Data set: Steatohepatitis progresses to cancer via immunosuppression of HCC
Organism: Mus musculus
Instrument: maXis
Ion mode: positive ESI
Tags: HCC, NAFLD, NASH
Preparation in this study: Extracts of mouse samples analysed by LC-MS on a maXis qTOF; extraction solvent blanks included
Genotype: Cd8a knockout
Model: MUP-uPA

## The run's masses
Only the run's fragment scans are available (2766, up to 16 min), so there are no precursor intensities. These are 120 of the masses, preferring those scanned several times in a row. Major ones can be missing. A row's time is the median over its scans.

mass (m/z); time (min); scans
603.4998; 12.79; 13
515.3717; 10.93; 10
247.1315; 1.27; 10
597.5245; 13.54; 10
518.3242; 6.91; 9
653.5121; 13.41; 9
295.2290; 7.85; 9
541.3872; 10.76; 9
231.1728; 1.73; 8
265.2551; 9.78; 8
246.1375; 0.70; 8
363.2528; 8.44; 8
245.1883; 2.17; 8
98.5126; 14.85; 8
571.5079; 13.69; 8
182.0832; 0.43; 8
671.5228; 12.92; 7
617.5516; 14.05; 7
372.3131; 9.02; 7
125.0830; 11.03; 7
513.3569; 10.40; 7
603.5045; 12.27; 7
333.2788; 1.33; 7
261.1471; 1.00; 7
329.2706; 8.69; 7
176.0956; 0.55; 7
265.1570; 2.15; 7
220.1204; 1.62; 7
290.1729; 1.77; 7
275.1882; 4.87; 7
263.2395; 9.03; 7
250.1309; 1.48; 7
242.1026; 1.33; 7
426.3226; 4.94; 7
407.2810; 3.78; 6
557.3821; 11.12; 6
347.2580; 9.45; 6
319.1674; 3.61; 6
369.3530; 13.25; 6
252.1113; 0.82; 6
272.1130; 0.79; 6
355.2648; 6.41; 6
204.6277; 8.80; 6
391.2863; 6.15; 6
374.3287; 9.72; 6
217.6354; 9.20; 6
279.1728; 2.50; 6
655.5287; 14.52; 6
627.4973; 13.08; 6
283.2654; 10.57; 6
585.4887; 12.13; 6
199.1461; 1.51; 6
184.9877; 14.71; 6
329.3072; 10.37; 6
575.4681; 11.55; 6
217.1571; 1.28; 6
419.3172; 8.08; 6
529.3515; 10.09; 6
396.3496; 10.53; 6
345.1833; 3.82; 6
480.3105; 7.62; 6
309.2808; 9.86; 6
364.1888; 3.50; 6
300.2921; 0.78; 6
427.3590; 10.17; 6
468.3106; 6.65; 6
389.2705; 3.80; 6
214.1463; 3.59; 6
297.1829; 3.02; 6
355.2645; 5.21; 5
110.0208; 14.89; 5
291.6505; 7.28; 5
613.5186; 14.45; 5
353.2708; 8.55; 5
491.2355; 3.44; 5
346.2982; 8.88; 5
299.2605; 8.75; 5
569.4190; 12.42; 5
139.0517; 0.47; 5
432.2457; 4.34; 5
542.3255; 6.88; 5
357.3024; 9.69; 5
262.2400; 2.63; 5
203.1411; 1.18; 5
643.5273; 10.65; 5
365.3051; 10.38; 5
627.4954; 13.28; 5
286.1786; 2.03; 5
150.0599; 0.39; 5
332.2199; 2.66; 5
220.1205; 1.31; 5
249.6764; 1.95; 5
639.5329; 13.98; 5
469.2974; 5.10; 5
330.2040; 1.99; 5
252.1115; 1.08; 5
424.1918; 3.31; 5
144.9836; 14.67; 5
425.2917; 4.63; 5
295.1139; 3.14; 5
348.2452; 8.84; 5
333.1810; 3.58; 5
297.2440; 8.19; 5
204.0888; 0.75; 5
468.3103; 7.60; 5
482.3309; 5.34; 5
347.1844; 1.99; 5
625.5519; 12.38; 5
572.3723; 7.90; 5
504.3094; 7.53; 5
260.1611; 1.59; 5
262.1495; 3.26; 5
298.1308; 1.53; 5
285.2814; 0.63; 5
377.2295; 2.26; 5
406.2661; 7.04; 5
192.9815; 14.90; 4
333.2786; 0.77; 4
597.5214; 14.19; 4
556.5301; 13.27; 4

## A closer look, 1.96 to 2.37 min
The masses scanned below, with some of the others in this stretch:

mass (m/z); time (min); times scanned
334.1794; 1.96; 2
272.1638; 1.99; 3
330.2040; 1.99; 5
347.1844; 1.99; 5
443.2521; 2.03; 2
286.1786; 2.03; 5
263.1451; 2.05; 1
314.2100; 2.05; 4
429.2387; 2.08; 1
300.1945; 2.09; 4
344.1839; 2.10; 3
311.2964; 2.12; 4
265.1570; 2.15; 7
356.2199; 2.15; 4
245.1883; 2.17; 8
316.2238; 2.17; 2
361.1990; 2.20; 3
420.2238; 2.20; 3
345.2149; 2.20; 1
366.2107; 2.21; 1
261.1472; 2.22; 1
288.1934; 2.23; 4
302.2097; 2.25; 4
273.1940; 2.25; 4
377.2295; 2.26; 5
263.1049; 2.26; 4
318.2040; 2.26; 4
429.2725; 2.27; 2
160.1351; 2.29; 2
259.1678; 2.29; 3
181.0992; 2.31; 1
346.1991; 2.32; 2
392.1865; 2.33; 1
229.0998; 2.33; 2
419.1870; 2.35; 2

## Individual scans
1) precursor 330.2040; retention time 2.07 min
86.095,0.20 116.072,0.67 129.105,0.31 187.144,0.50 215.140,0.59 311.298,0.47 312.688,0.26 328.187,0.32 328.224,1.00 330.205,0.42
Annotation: The ion is C15H28N3O5+. Likely class: Carboxylic acids and derivatives. This scan alone may not settle the call.
Annotated peaks: m/z 330.205 C15H28N3O5+ (precursor); m/z 215.140 C10H19N2O3+; m/z 187.144 C9H19N2O2+; m/z 129.105 C6H13N2O+; m/z 116.072 C5H10NO2+; m/z 86.095 C5H12N+

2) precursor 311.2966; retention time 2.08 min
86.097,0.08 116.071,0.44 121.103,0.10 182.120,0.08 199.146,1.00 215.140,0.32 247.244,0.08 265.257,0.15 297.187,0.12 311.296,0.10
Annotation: The ion is C20H39O2+. This scan alone may not settle the call. Some main peaks are unassigned, so the spectrum may be mixed.

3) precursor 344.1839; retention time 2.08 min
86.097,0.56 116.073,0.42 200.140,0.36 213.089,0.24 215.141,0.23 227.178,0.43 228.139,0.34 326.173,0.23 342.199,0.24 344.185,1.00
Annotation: Tentative composition C15H26N3O6+. This scan alone may not settle the call.
Annotated peaks: m/z 344.185 C15H26N3O6+ (precursor); m/z 326.173 C15H24N3O5+ loss of H2O; m/z 228.139 C10H18N3O3+; m/z 227.178 C12H23N2O2+; m/z 215.141 C10H19N2O3+; m/z 213.089 C9H13N2O4+; m/z 200.140 C9H18N3O2+; m/z 116.073 C5H10NO2+; m/z 86.097 C5H12N+
Possible structures for C15H25N3O6 [M+H]+ (probability): Asp-Pro-Ile, CCC(C)C(NC(=O)C1CCCN1C(=O)C(N)CC(=O)O)C(=O)O, p=0.14; Asp-Pro-Leu, CC(C)CC(NC(=O)C1CCCN1C(=O)C(N)CC(=O)O)C(=O)O, p=0.04; other, p=0.82

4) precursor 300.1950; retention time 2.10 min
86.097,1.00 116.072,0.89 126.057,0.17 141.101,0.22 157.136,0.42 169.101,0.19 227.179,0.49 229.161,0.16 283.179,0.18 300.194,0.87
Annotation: Tentative composition C14H26N3O4+.
Annotated peaks: m/z 300.194 C14H26N3O4+ (precursor); m/z 227.179 C12H23N2O2+ loss of C2H3NO2; m/z 169.101 C13H13+; m/z 157.136 C8H17N2O+; m/z 126.057 C6H8NO2+; m/z 116.072 C5H10NO2+; m/z 86.097 C5H12N+
Possible structures for C14H25N3O4 [M+H]+ (probability): Leu-Ala-Pro, CC(C)CC(N)C(=O)NC(C)C(=O)N1CCCC1C(=O)O, p=0.21; Ala-Ile-Pro, CCC(C)C(NC(=O)C(C)N)C(=O)N1CCCC1C(=O)O, p=0.11; Ile-Ala-Pro, CCC(C)C(N)C(=O)NC(C)C(=O)N1CCCC1C(=O)O, p=0.11; Ala-Leu-Pro, CC(C)CC(NC(=O)C(C)N)C(=O)N1CCCC1C(=O)O, p=0.09; other, p=0.48

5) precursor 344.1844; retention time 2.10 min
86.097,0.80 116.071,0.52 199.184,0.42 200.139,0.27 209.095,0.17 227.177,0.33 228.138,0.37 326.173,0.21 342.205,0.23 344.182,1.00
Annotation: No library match. No confident formula. Losses from the precursor: H2O to 326.173. Small ions: 116.071 C5H10NO2+, 86.097 C5H12N+. Commonly read as 86.097 (leucine or isoleucine immonium), though other structures fit.

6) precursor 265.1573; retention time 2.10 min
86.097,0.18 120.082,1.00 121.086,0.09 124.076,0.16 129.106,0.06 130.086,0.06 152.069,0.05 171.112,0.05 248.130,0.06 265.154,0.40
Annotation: Likely formula C14H20N2O3 ([M+H]+, ion C14H21N2O3+). Likely class: Carboxylic acids and derivatives.
Annotated peaks: m/z 265.154 C14H21N2O3+ (precursor); m/z 248.130 C14H18NO3+ loss of NH3; m/z 130.086 C6H12NO2+; m/z 124.076 C7H10NO+; m/z 120.082 C8H10N+; m/z 86.097 C5H12N+

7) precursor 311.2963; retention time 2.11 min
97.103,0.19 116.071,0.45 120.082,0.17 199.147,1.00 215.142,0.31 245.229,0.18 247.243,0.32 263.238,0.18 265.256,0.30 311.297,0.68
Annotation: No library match. No confident formula. Losses from the precursor: C2H6O to 265.256. Small ions: 97.103 C7H13+.

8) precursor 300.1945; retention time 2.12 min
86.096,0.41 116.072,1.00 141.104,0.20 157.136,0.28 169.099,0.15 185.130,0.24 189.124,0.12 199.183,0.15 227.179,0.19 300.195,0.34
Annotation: Likely formula C14H25N3O4 ([M+H]+, ion C14H26N3O4+). Likely class: Carboxylic acids and derivatives.
Annotated peaks: m/z 300.195 C14H26N3O4+ (precursor); m/z 227.179 C12H23N2O2+ loss of C2H3NO2; m/z 199.183 C11H23N2O+; m/z 189.124 C8H17N2O3+; m/z 185.130 C9H17N2O2+; m/z 169.099 C8H13N2O2+; m/z 157.136 C8H17N2O+; m/z 141.104 C7H13N2O+; m/z 116.072 C5H10NO2+; m/z 86.096 C5H12N+
Possible structures for C14H25N3O4 [M+H]+ (probability): Leu-Ala-Pro, CC(C)CC(N)C(=O)NC(C)C(=O)N1CCCC1C(=O)O, p=0.21; Ile-Ala-Pro, CCC(C)C(N)C(=O)NC(C)C(=O)N1CCCC1C(=O)O, p=0.14; Ala-Ile-Pro, CCC(C)C(NC(=O)C(C)N)C(=O)N1CCCC1C(=O)O, p=0.11; Ala-Leu-Pro, CC(C)CC(NC(=O)C(C)N)C(=O)N1CCCC1C(=O)O, p=0.09; other, p=0.45

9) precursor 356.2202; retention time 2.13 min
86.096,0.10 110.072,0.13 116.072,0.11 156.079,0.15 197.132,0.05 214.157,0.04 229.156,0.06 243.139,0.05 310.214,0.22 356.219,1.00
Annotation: Tentative composition C17H30N3O5+. This scan alone may not settle the call.
Annotated peaks: m/z 356.219 C17H30N3O5+ (precursor); m/z 310.214 C16H28N3O3+ loss of CH2O2; m/z 243.139 C16H19O2+; m/z 229.156 C11H21N2O3+; m/z 214.157 C10H20N3O2+; m/z 197.132 C15H17+; m/z 116.072 C5H10NO2+; m/z 110.072 C5H8N3+; m/z 86.096 C5H12N+

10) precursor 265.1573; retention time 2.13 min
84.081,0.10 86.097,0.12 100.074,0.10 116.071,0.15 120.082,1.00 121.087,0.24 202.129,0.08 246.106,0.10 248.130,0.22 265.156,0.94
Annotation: Likely formula C14H20N2O3 ([M+H]+, ion C14H21N2O3+). Likely class: Carboxylic acids and derivatives.
Annotated peaks: m/z 265.156 C14H21N2O3+ (precursor); m/z 248.130 C14H18NO3+ loss of NH3; m/z 120.082 C8H10N+; m/z 116.071 C5H10NO2+; m/z 86.097 C5H12N+; m/z 84.081 C5H10N+

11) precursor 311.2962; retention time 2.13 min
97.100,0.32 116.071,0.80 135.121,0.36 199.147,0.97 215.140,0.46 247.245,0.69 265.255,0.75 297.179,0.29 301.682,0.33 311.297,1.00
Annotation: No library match. No confident formula. Losses from the precursor: C2H6O to 265.255.

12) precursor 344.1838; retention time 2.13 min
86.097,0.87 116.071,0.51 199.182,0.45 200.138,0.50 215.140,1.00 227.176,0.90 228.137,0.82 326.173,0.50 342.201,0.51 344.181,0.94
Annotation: Tentative composition C15H26N3O6+. This scan alone may not settle the call.
Annotated peaks: m/z 344.181 C15H26N3O6+ (precursor); m/z 326.173 C15H24N3O5+ loss of H2O; m/z 228.137 C10H18N3O3+; m/z 227.176 C12H23N2O2+; m/z 215.140 C10H19N2O3+; m/z 199.182 C11H23N2O+; m/z 116.071 C5H10NO2+; m/z 86.097 C5H12N+

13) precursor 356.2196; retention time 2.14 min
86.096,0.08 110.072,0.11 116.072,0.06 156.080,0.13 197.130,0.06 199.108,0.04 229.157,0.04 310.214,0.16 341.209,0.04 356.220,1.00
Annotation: Tentative composition C17H30N3O5+. This scan alone may not settle the call.
Annotated peaks: m/z 356.220 C17H30N3O5+ (precursor); m/z 310.214 C16H28N3O3+ loss of CH2O2; m/z 229.157 C11H21N2O3+; m/z 199.108 C9H15N2O3+; m/z 197.130 C10H17N2O2+; m/z 116.072 C5H10NO2+; m/z 110.072 C5H8N3+; m/z 86.096 C5H12N+

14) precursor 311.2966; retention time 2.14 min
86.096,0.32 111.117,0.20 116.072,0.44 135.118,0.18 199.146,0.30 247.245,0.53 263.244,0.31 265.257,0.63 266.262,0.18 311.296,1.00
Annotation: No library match. No confident formula. Losses from the precursor: C2H6O to 265.257. Small ions: 111.117 C8H15+, 86.096 C5H12N+. Commonly read as 86.096 (leucine or isoleucine immonium), though other structures fit.

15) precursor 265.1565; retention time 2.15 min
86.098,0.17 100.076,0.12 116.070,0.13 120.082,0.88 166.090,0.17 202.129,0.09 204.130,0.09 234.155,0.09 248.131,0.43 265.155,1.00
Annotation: Likely formula C14H20N2O3 ([M+H]+, ion C14H21N2O3+). Likely class: Carboxylic acids and derivatives.
Annotated peaks: m/z 265.155 C14H21N2O3+ (precursor); m/z 248.131 C14H18NO3+ loss of NH3; m/z 120.082 C8H10N+; m/z 116.070 C5H10NO2+; m/z 100.076 C5H10NO+; m/z 86.098 C5H12N+
Possible structures for C14H20N2O3 [M+H]+ (probability): 2-(4-aminopentanoylamino)-3-phenylpropanoic acid, CC(N)CCC(=O)NC(Cc1ccccc1)C(=O)O, p=0.10; 2-(5-aminopentanoylamino)-3-phenylpropanoic acid, NCCCCC(=O)NC(Cc1ccccc1)C(=O)O, p=0.09; other, p=0.81

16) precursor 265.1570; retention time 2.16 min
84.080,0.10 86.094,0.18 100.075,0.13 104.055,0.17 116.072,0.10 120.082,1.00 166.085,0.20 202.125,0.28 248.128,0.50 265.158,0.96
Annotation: Likely formula C14H20N2O3 ([M+H]+, ion C14H21N2O3+). Likely class: Carboxylic acids and derivatives.
Annotated peaks: m/z 265.158 C14H21N2O3+ (precursor); m/z 248.128 C14H18NO3+ loss of NH3; m/z 202.125 C13H16NO+ loss of CH5NO2; m/z 120.082 C8H10N+; m/z 116.072 C5H10NO2+; m/z 100.075 C5H10NO+; m/z 84.080 C5H10N+
Possible structures for C14H20N2O3 [M+H]+ (probability): 2-(5-aminopentanoylamino)-3-phenylpropanoic acid, NCCCCC(=O)NC(Cc1ccccc1)C(=O)O, p=0.14; 2-(4-aminopentanoylamino)-3-phenylpropanoic acid, CC(N)CCC(=O)NC(Cc1ccccc1)C(=O)O, p=0.13; other, p=0.73

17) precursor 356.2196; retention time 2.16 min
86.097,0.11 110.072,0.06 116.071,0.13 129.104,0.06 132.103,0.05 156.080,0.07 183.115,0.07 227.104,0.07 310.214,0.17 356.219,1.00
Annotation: Tentative composition C17H30N3O5+. This scan alone may not settle the call.
Annotated peaks: m/z 356.219 C17H30N3O5+ (precursor); m/z 310.214 C16H28N3O3+ loss of CH2O2; m/z 227.104 C10H15N2O4+; m/z 183.115 C9H15N2O2+; m/z 132.103 C6H14NO2+; m/z 129.104 C6H13N2O+; m/z 116.071 C5H10NO2+; m/z 110.072 C5H8N3+; m/z 86.097 C5H12N+

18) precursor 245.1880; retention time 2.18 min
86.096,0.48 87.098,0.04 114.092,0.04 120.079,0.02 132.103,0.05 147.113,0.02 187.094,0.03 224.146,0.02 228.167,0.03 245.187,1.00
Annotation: Likely formula C12H24N2O3 ([M+H]+, ion C12H25N2O3+). Likely class: Carboxylic acids and derivatives. This scan alone may not settle the call.
Annotated peaks: m/z 245.187 C12H25N2O3+ (precursor); m/z 147.113 C6H15N2O2+ loss of C6H10O; m/z 132.103 C6H14NO2+; m/z 114.092 C6H12NO+; m/z 86.096 C5H12N+

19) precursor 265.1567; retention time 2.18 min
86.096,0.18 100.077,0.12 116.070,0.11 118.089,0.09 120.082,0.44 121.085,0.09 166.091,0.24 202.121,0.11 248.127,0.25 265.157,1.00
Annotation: Tentative composition C14H21N2O3+. Likely class: Carboxylic acids and derivatives.
Annotated peaks: m/z 265.157 C14H21N2O3+ (precursor); m/z 248.127 C14H18NO3+ loss of NH3; m/z 120.082 C8H10N+; m/z 118.089 C5H12NO2+; m/z 116.070 C5H10NO2+; m/z 100.077 C5H10NO+; m/z 86.096 C5H12N+
Possible structures for C14H20N2O3 [M+H]+ (probability): 2-(5-aminopentanoylamino)-3-phenylpropanoic acid, NCCCCC(=O)NC(Cc1ccccc1)C(=O)O, p=0.20; 2-(4-aminopentanoylamino)-3-phenylpropanoic acid, CC(N)CCC(=O)NC(Cc1ccccc1)C(=O)O, p=0.15; other, p=0.65

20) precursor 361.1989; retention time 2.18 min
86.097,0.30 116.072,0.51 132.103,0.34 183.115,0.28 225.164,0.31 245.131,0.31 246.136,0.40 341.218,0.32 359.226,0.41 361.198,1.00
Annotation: Tentative composition C16H29N2O7+. This scan alone may not settle the call.
Annotated peaks: m/z 361.198 C16H29N2O7+ (precursor); m/z 246.136 C11H20NO5+; m/z 245.131 C14H17N2O2+; m/z 225.164 C12H21N2O2+; m/z 183.115 C9H15N2O2+; m/z 132.103 C6H14NO2+; m/z 116.072 C5H10NO2+; m/z 86.097 C5H12N+

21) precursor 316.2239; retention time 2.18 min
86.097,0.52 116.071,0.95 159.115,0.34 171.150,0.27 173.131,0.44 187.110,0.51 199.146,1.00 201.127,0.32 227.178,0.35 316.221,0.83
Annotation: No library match. Candidate ion formulas, none certain: C15H30N3O4+ 0.21. Small ions: 116.071 C5H10NO2+, 86.097 C5H12N+. Commonly read as 86.097 (leucine or isoleucine immonium), though other structures fit.

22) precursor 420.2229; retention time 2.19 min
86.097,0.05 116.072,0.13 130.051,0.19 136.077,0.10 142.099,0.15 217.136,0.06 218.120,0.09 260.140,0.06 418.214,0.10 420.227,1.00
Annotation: Likely formula C20H29N5O5 ([M+H]+, ion C20H30N5O5+). Likely class: Carboxylic acids and derivatives. This scan alone may not settle the call.
Annotated peaks: m/z 420.227 C20H30N5O5+ (precursor); m/z 218.120 C13H16NO2+; m/z 217.136 C13H17N2O+; m/z 142.099 C6H12N3O+; m/z 136.077 C8H10NO+; m/z 130.051 C5H8NO3+; m/z 116.072 C5H10NO2+; m/z 86.097 C5H12N+
Possible structures for C20H29N5O5 [M+H]+ (probability): NC(N)=NCCCCC(=O)NC(Cc1ccc(O)cc1)C(=O)N1CCCC1C(=O)O (in silico), p=0.19; other, p=0.81

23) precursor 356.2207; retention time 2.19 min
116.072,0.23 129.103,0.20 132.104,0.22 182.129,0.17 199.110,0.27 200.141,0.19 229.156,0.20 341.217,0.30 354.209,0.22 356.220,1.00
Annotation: Tentative composition C17H30N3O5+. This scan alone may not settle the call.
Annotated peaks: m/z 356.220 C17H30N3O5+ (precursor); m/z 229.156 C11H21N2O3+; m/z 200.141 C9H18N3O2+; m/z 199.110 C9H15N2O3+; m/z 182.129 C9H16N3O+; m/z 132.104 C6H14NO2+; m/z 129.103 C6H13N2O+; m/z 116.072 C5H10NO2+

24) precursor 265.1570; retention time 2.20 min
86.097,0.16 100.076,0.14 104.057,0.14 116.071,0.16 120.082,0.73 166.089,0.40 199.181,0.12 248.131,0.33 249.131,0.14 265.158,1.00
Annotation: Tentative composition C14H21N2O3+. Likely class: Carboxylic acids and derivatives.
Annotated peaks: m/z 265.158 C14H21N2O3+ (precursor); m/z 248.131 C14H18NO3+ loss of NH3; m/z 166.089 C9H12NO2+ loss of C5H9NO; m/z 120.082 C8H10N+; m/z 116.071 C5H10NO2+; m/z 100.076 C5H10NO+; m/z 86.097 C5H12N+
Possible structures for C14H20N2O3 [M+H]+ (probability): 2-(5-aminopentanoylamino)-3-phenylpropanoic acid, NCCCCC(=O)NC(Cc1ccccc1)C(=O)O, p=0.38; other, p=0.62

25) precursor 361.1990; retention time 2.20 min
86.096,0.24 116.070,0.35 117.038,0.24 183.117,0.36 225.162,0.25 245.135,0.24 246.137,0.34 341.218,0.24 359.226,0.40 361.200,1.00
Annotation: Tentative composition C16H29N2O7+. This scan alone may not settle the call.
Annotated peaks: m/z 361.200 C16H29N2O7+ (precursor); m/z 246.137 C11H20NO5+; m/z 225.162 C12H21N2O2+; m/z 183.117 C14H15+; m/z 116.070 C5H10NO2+; m/z 86.096 C5H12N+

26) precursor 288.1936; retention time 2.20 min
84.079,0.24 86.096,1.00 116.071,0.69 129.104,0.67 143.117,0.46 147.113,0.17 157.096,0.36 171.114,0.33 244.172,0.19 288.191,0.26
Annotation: Tentative composition C13H26N3O4+.
Annotated peaks: m/z 288.191 C13H26N3O4+ (precursor); m/z 171.114 C8H15N2O2+; m/z 147.113 C6H15N2O2+; m/z 143.117 C7H15N2O+; m/z 129.104 C6H13N2O+; m/z 116.071 C5H10NO2+; m/z 86.096 C5H12N+
Possible structures for C13H25N3O4 [M+H]+ (probability): Gly-Ile-Val, CCC(C)C(NC(=O)CN)C(=O)NC(C(=O)O)C(C)C, p=0.14; Gly-Leu-Val, CC(C)CC(NC(=O)CN)C(=O)NC(C(=O)O)C(C)C, p=0.08; Gly-Val-Leu, CC(C)CC(NC(=O)C(NC(=O)CN)C(C)C)C(=O)O, p=0.08; Gly-Val-Ile, CCC(C)C(NC(=O)C(NC(=O)CN)C(C)C)C(=O)O, p=0.06; other, p=0.64

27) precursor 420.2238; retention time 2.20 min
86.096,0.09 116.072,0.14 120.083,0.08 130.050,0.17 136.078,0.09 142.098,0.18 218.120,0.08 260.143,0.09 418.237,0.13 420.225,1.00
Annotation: Likely formula C20H29N5O5 ([M+H]+, ion C20H30N5O5+). Likely class: Carboxylic acids and derivatives. This scan alone may not settle the call.
Annotated peaks: m/z 420.225 C20H30N5O5+ (precursor); m/z 218.120 C13H16NO2+; m/z 142.098 C6H12N3O+; m/z 136.078 C8H10NO+; m/z 130.050 C5H8NO3+; m/z 120.083 C8H10N+; m/z 116.072 C5H10NO2+; m/z 86.096 C5H12N+
Possible structures for C20H29N5O5 [M+H]+ (probability): NC(N)=NCCCCC(=O)NC(Cc1ccc(O)cc1)C(=O)N1CCCC1C(=O)O (in silico), p=0.19; other, p=0.81

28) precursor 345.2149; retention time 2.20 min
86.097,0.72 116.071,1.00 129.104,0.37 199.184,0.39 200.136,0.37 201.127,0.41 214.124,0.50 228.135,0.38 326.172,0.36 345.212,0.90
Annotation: Tentative composition C15H29N4O5+. This scan alone may not settle the call.
Annotated peaks: m/z 345.212 C15H29N4O5+ (precursor); m/z 228.135 C10H18N3O3+; m/z 214.124 C14H16NO+; m/z 199.184 C11H23N2O+; m/z 129.104 C6H13N2O+; m/z 116.071 C5H10NO2+; m/z 86.097 C5H12N+

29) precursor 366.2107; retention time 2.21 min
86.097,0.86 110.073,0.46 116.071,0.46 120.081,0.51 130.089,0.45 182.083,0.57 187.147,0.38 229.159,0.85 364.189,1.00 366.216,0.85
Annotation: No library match. No confident formula. Small ions: 116.071 C5H10NO2+, 86.097 C5H12N+. Commonly read as 86.097 (leucine or isoleucine immonium), though other structures fit.

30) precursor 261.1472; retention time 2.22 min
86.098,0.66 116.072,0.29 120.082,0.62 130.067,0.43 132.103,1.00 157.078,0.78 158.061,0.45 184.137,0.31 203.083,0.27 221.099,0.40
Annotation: Likely formula C11H20N2O5 ([M+H]+, ion C11H21N2O5+). This scan alone may not settle the call.
Annotated peaks: m/z 184.137 C10H18NO2+ loss of CH3NO3; m/z 158.061 C10H8NO+; m/z 157.078 C10H9N2+; m/z 132.103 C6H14NO2+; m/z 130.067 C9H8N+; m/z 120.082 C8H10N+; m/z 116.072 C5H10NO2+; m/z 86.098 C5H12N+
Possible structures for C11H20N2O5 [M+H]+ (probability): gamma-Glutamylleucine, CC(C)CC(NC(=O)CCC(N)C(=O)O)C(=O)O, p=0.23; gamma-Glu-Ile, CCC(C)C(NC(=O)CCC(N)C(=O)O)C(=O)O, p=0.12; 2-[[(4S)-4-amino-4-carboxybutanoyl]amino]hexanoic acid, CCCCC(NC(=O)CCC(N)C(=O)O)C(=O)O, p=0.03; other, p=0.62

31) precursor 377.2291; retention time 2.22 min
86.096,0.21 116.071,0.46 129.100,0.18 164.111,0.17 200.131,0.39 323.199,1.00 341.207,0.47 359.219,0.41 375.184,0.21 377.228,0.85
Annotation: Likely formula C17H32N2O7 ([M+H]+, ion C17H33N2O7+).
Annotated peaks: m/z 377.228 C17H33N2O7+ (precursor); m/z 359.219 C17H31N2O6+ loss of H2O; m/z 341.207 C17H29N2O5+ loss of 2 H2O; m/z 323.199 C17H27N2O4+ loss of 3 H2O; m/z 200.131 C10H18NO3+; m/z 116.071 C5H10NO2+; m/z 86.096 C5H12N+

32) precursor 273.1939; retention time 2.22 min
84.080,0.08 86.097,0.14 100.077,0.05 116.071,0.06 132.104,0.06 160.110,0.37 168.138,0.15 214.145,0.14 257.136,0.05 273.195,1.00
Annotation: Likely formula C12H24N4O3 ([M+H]+, ion C12H25N4O3+). Likely class: Carboxylic acids and derivatives. This scan alone may not settle the call.
Annotated peaks: m/z 273.195 C12H25N4O3+ (precursor); m/z 214.145 C11H20NO3+ loss of CH5N3; m/z 160.110 C6H14N3O2+; m/z 132.104 C6H14NO2+; m/z 116.071 C5H10NO2+; m/z 100.077 C5H10NO+; m/z 86.097 C5H12N+; m/z 84.080 C5H10N+
Possible structures for C12H24N4O3 [M+H]+ (probability): CCC(C)C(NC(=O)CCCCNC(=N)N)C(=O)O (in silico), p=0.11; CC(C)CC(NC(=O)CCCCNC(=N)N)C(=O)O (in silico), p=0.07; other, p=0.82

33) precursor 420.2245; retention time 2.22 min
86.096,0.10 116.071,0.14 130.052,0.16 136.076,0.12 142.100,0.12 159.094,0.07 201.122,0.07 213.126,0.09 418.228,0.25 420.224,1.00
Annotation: Likely formula C20H29N5O5 ([M+H]+, ion C20H30N5O5+). This scan alone may not settle the call.
Annotated peaks: m/z 420.224 C20H30N5O5+ (precursor); m/z 213.126 C10H17N2O3+; m/z 159.094 C10H11N2+; m/z 142.100 C6H12N3O+; m/z 136.076 C8H10NO+; m/z 130.052 C5H8NO3+; m/z 116.071 C5H10NO2+; m/z 86.096 C5H12N+
Possible structures for C20H29N5O5 [M+H]+ (probability): NC(N)=NCCCCC(=O)NC(Cc1ccc(O)cc1)C(=O)N1CCCC1C(=O)O (in silico), p=0.16; other, p=0.84

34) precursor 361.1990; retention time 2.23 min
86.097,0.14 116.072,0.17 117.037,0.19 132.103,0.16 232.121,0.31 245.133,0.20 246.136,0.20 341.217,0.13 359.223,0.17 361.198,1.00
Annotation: Tentative composition C16H29N2O7+. This scan alone may not settle the call.
Annotated peaks: m/z 361.198 C16H29N2O7+ (precursor); m/z 246.136 C11H20NO5+; m/z 245.133 C14H17N2O2+; m/z 232.121 C10H18NO5+; m/z 132.103 C6H14NO2+; m/z 116.072 C5H10NO2+; m/z 86.097 C5H12N+

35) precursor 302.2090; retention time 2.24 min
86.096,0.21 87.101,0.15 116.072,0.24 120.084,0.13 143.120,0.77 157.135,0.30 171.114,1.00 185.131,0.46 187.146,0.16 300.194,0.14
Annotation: Likely formula C14H27N3O4 ([M+H]+, ion C14H28N3O4+). This scan alone may not settle the call.
Annotated peaks: m/z 187.146 C9H19N2O2+; m/z 185.131 C9H17N2O2+; m/z 171.114 C8H15N2O2+; m/z 157.135 C8H17N2O+; m/z 143.120 C7H15N2O+; m/z 116.072 C5H10NO2+; m/z 86.096 C5H12N+
Possible structures for C14H27N3O4 [M+H]+ (probability): Ala-Leu-Val, CC(C)CC(NC(=O)C(C)N)C(=O)NC(C(=O)O)C(C)C, p=0.16; Ala-Ile-Val, CCC(C)C(NC(=O)C(C)N)C(=O)NC(C(=O)O)C(C)C, p=0.08; Ala-Val-Leu, CC(C)CC(NC(=O)C(NC(=O)C(C)N)C(C)C)C(=O)O, p=0.03; other, p=0.73

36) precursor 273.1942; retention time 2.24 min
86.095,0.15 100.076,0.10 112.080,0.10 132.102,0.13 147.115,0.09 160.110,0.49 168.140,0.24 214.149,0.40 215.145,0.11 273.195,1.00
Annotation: Likely formula C12H24N4O3 ([M+H]+, ion C12H25N4O3+). Likely class: Carboxylic acids and derivatives. This scan alone may not settle the call.
Annotated peaks: m/z 273.195 C12H25N4O3+ (precursor); m/z 168.140 C10H18NO+; m/z 160.110 C6H14N3O2+; m/z 147.115 C6H15N2O2+; m/z 132.102 C6H14NO2+; m/z 100.076 C5H10NO+; m/z 86.095 C5H12N+
Possible structures for C12H24N4O3 [M+H]+ (probability): CCC(C)C(NC(=O)CCCCNC(=N)N)C(=O)O (in silico), p=0.11; CC(C)CC(NC(=O)CCCCNC(=N)N)C(=O)O (in silico), p=0.07; other, p=0.82

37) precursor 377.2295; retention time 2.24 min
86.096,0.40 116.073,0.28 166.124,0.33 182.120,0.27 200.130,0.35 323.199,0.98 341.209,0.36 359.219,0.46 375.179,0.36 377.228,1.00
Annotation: Likely formula C17H32N2O7 ([M+H]+, ion C17H33N2O7+). This scan alone may not settle the call.
Annotated peaks: m/z 377.228 C17H33N2O7+ (precursor); m/z 359.219 C17H31N2O6+ loss of H2O; m/z 341.209 C17H29N2O5+ loss of 2 H2O; m/z 323.199 C17H27N2O4+ loss of 3 H2O; m/z 200.130 C10H18NO3+; m/z 182.120 C10H16NO2+; m/z 166.124 C10H16NO+; m/z 116.073 C5H10NO2+; m/z 86.096 C5H12N+

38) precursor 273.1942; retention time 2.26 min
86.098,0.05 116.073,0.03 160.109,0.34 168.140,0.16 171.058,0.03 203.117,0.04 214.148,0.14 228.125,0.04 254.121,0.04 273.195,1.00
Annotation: Likely formula C12H24N4O3 ([M+H]+, ion C12H25N4O3+). Likely class: Carboxylic acids and derivatives. This scan alone may not settle the call.
Annotated peaks: m/z 273.195 C12H25N4O3+ (precursor); m/z 214.148 C11H20NO3+ loss of CH5N3; m/z 203.117 C7H15N4O3+ loss of C5H10; m/z 168.140 C10H18NO+; m/z 160.109 C6H14N3O2+; m/z 116.073 C5H10NO2+; m/z 86.098 C5H12N+
Possible structures for C12H24N4O3 [M+H]+ (probability): CCC(C)C(NC(=O)CCCCNC(=N)N)C(=O)O (in silico), p=0.10; CC(C)CC(NC(=O)CCCCNC(=N)N)C(=O)O (in silico), p=0.06; other, p=0.84

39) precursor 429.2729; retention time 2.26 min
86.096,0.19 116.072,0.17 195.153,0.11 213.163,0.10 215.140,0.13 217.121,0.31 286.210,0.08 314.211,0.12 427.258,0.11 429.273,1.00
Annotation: Likely formula C20H36N4O6 ([M+H]+, ion C20H37N4O6+). This scan alone may not settle the call.
Annotated peaks: m/z 429.273 C20H37N4O6+ (precursor); m/z 314.211 C15H28N3O4+; m/z 217.121 C9H17N2O4+; m/z 215.140 C10H19N2O3+; m/z 213.163 C11H21N2O2+; m/z 195.153 C11H19N2O+; m/z 116.072 C5H10NO2+; m/z 86.096 C5H12N+

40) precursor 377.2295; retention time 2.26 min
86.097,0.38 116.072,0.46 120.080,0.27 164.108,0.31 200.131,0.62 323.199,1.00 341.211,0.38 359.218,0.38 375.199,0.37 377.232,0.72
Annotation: Likely formula C17H32N2O7 ([M+H]+, ion C17H33N2O7+). This scan alone may not settle the call.
Annotated peaks: m/z 377.232 C17H33N2O7+ (precursor); m/z 359.218 C17H31N2O6+ loss of H2O; m/z 341.211 C17H29N2O5+ loss of 2 H2O; m/z 323.199 C17H27N2O4+ loss of 3 H2O; m/z 200.131 C10H18NO3+; m/z 164.108 C10H14NO+; m/z 120.080 C8H10N+; m/z 116.072 C5H10NO2+; m/z 86.097 C5H12N+

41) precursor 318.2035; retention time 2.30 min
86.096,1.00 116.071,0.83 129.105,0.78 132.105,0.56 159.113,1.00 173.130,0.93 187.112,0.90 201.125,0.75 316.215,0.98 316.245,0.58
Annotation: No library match. No confident formula. Small ions: 132.105 C6H14NO2+, 129.105 C6H13N2O+, 116.071 C5H10NO2+, 86.096 C5H12N+. Commonly read as 86.096 (leucine or isoleucine immonium), though other structures fit.

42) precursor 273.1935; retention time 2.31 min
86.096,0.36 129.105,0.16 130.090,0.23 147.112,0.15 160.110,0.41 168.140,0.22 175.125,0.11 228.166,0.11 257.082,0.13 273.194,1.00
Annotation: Likely formula C12H24N4O3 ([M+H]+, ion C12H25N4O3+). Likely class: Carboxylic acids and derivatives. This scan alone may not settle the call.
Annotated peaks: m/z 273.194 C12H25N4O3+ (precursor); m/z 175.125 C11H15N2+; m/z 168.140 C10H18NO+; m/z 160.110 C6H14N3O2+; m/z 147.112 C6H15N2O2+; m/z 129.105 C6H13N2O+; m/z 86.096 C5H12N+
Possible structures for C12H24N4O3 [M+H]+ (probability): CCC(C)C(NC(=O)CCCCNC(=N)N)C(=O)O (in silico), p=0.11; CC(C)CC(NC(=O)CCCCNC(=N)N)C(=O)O (in silico), p=0.07; other, p=0.82

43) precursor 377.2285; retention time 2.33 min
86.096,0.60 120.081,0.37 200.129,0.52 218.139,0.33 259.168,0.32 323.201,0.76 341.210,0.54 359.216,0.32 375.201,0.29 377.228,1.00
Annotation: Likely formula C17H32N2O7 ([M+H]+, ion C17H33N2O7+). This scan alone may not settle the call.
Annotated peaks: m/z 377.228 C17H33N2O7+ (precursor); m/z 359.216 C17H31N2O6+ loss of H2O; m/z 341.210 C17H29N2O5+ loss of 2 H2O; m/z 323.201 C17H27N2O4+ loss of 3 H2O; m/z 259.168 C12H23N2O4+; m/z 218.139 C10H20NO4+; m/z 200.129 C10H18NO3+; m/z 120.081 C8H10N+; m/z 86.096 C5H12N+

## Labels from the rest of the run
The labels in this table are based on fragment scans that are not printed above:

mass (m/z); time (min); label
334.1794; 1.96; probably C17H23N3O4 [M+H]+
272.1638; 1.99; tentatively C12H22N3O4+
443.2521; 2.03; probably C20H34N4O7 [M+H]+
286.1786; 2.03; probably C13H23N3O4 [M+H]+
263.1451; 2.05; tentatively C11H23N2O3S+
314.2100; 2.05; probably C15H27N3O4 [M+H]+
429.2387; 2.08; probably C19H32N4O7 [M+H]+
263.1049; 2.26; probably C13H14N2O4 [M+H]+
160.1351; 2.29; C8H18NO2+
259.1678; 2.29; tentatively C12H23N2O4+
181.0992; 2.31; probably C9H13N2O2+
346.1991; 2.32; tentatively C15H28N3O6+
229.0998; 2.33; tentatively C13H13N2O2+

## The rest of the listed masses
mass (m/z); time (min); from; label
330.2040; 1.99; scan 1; probably C15H28N3O5+
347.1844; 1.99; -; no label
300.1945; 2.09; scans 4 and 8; probably C14H25N3O4 [M+H]+
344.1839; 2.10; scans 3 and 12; tentatively C15H26N3O6+
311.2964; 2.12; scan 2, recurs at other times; probably C20H39O2+ (the spectrum may be mixed) (perhaps background, or a peak's tail)
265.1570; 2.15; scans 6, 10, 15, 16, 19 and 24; probably C14H20N2O3 [M+H]+
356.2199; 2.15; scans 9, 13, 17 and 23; tentatively C17H30N3O5+
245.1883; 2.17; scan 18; probably C12H24N2O3 [M+H]+
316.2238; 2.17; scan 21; no label
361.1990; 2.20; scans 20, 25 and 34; tentatively C16H29N2O7+
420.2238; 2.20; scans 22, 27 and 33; probably C20H29N5O5 [M+H]+
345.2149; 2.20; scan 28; tentatively C15H29N4O5+
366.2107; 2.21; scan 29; no label
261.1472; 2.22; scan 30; probably C11H20N2O5 [M+H]+
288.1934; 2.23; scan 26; tentatively C13H26N3O4+
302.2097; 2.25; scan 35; probably C14H27N3O4 [M+H]+
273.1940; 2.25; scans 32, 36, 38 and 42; probably C12H24N4O3 [M+H]+
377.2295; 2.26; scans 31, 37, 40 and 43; probably C17H32N2O7 [M+H]+
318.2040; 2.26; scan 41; no label
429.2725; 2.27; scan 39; probably C20H36N4O6 [M+H]+
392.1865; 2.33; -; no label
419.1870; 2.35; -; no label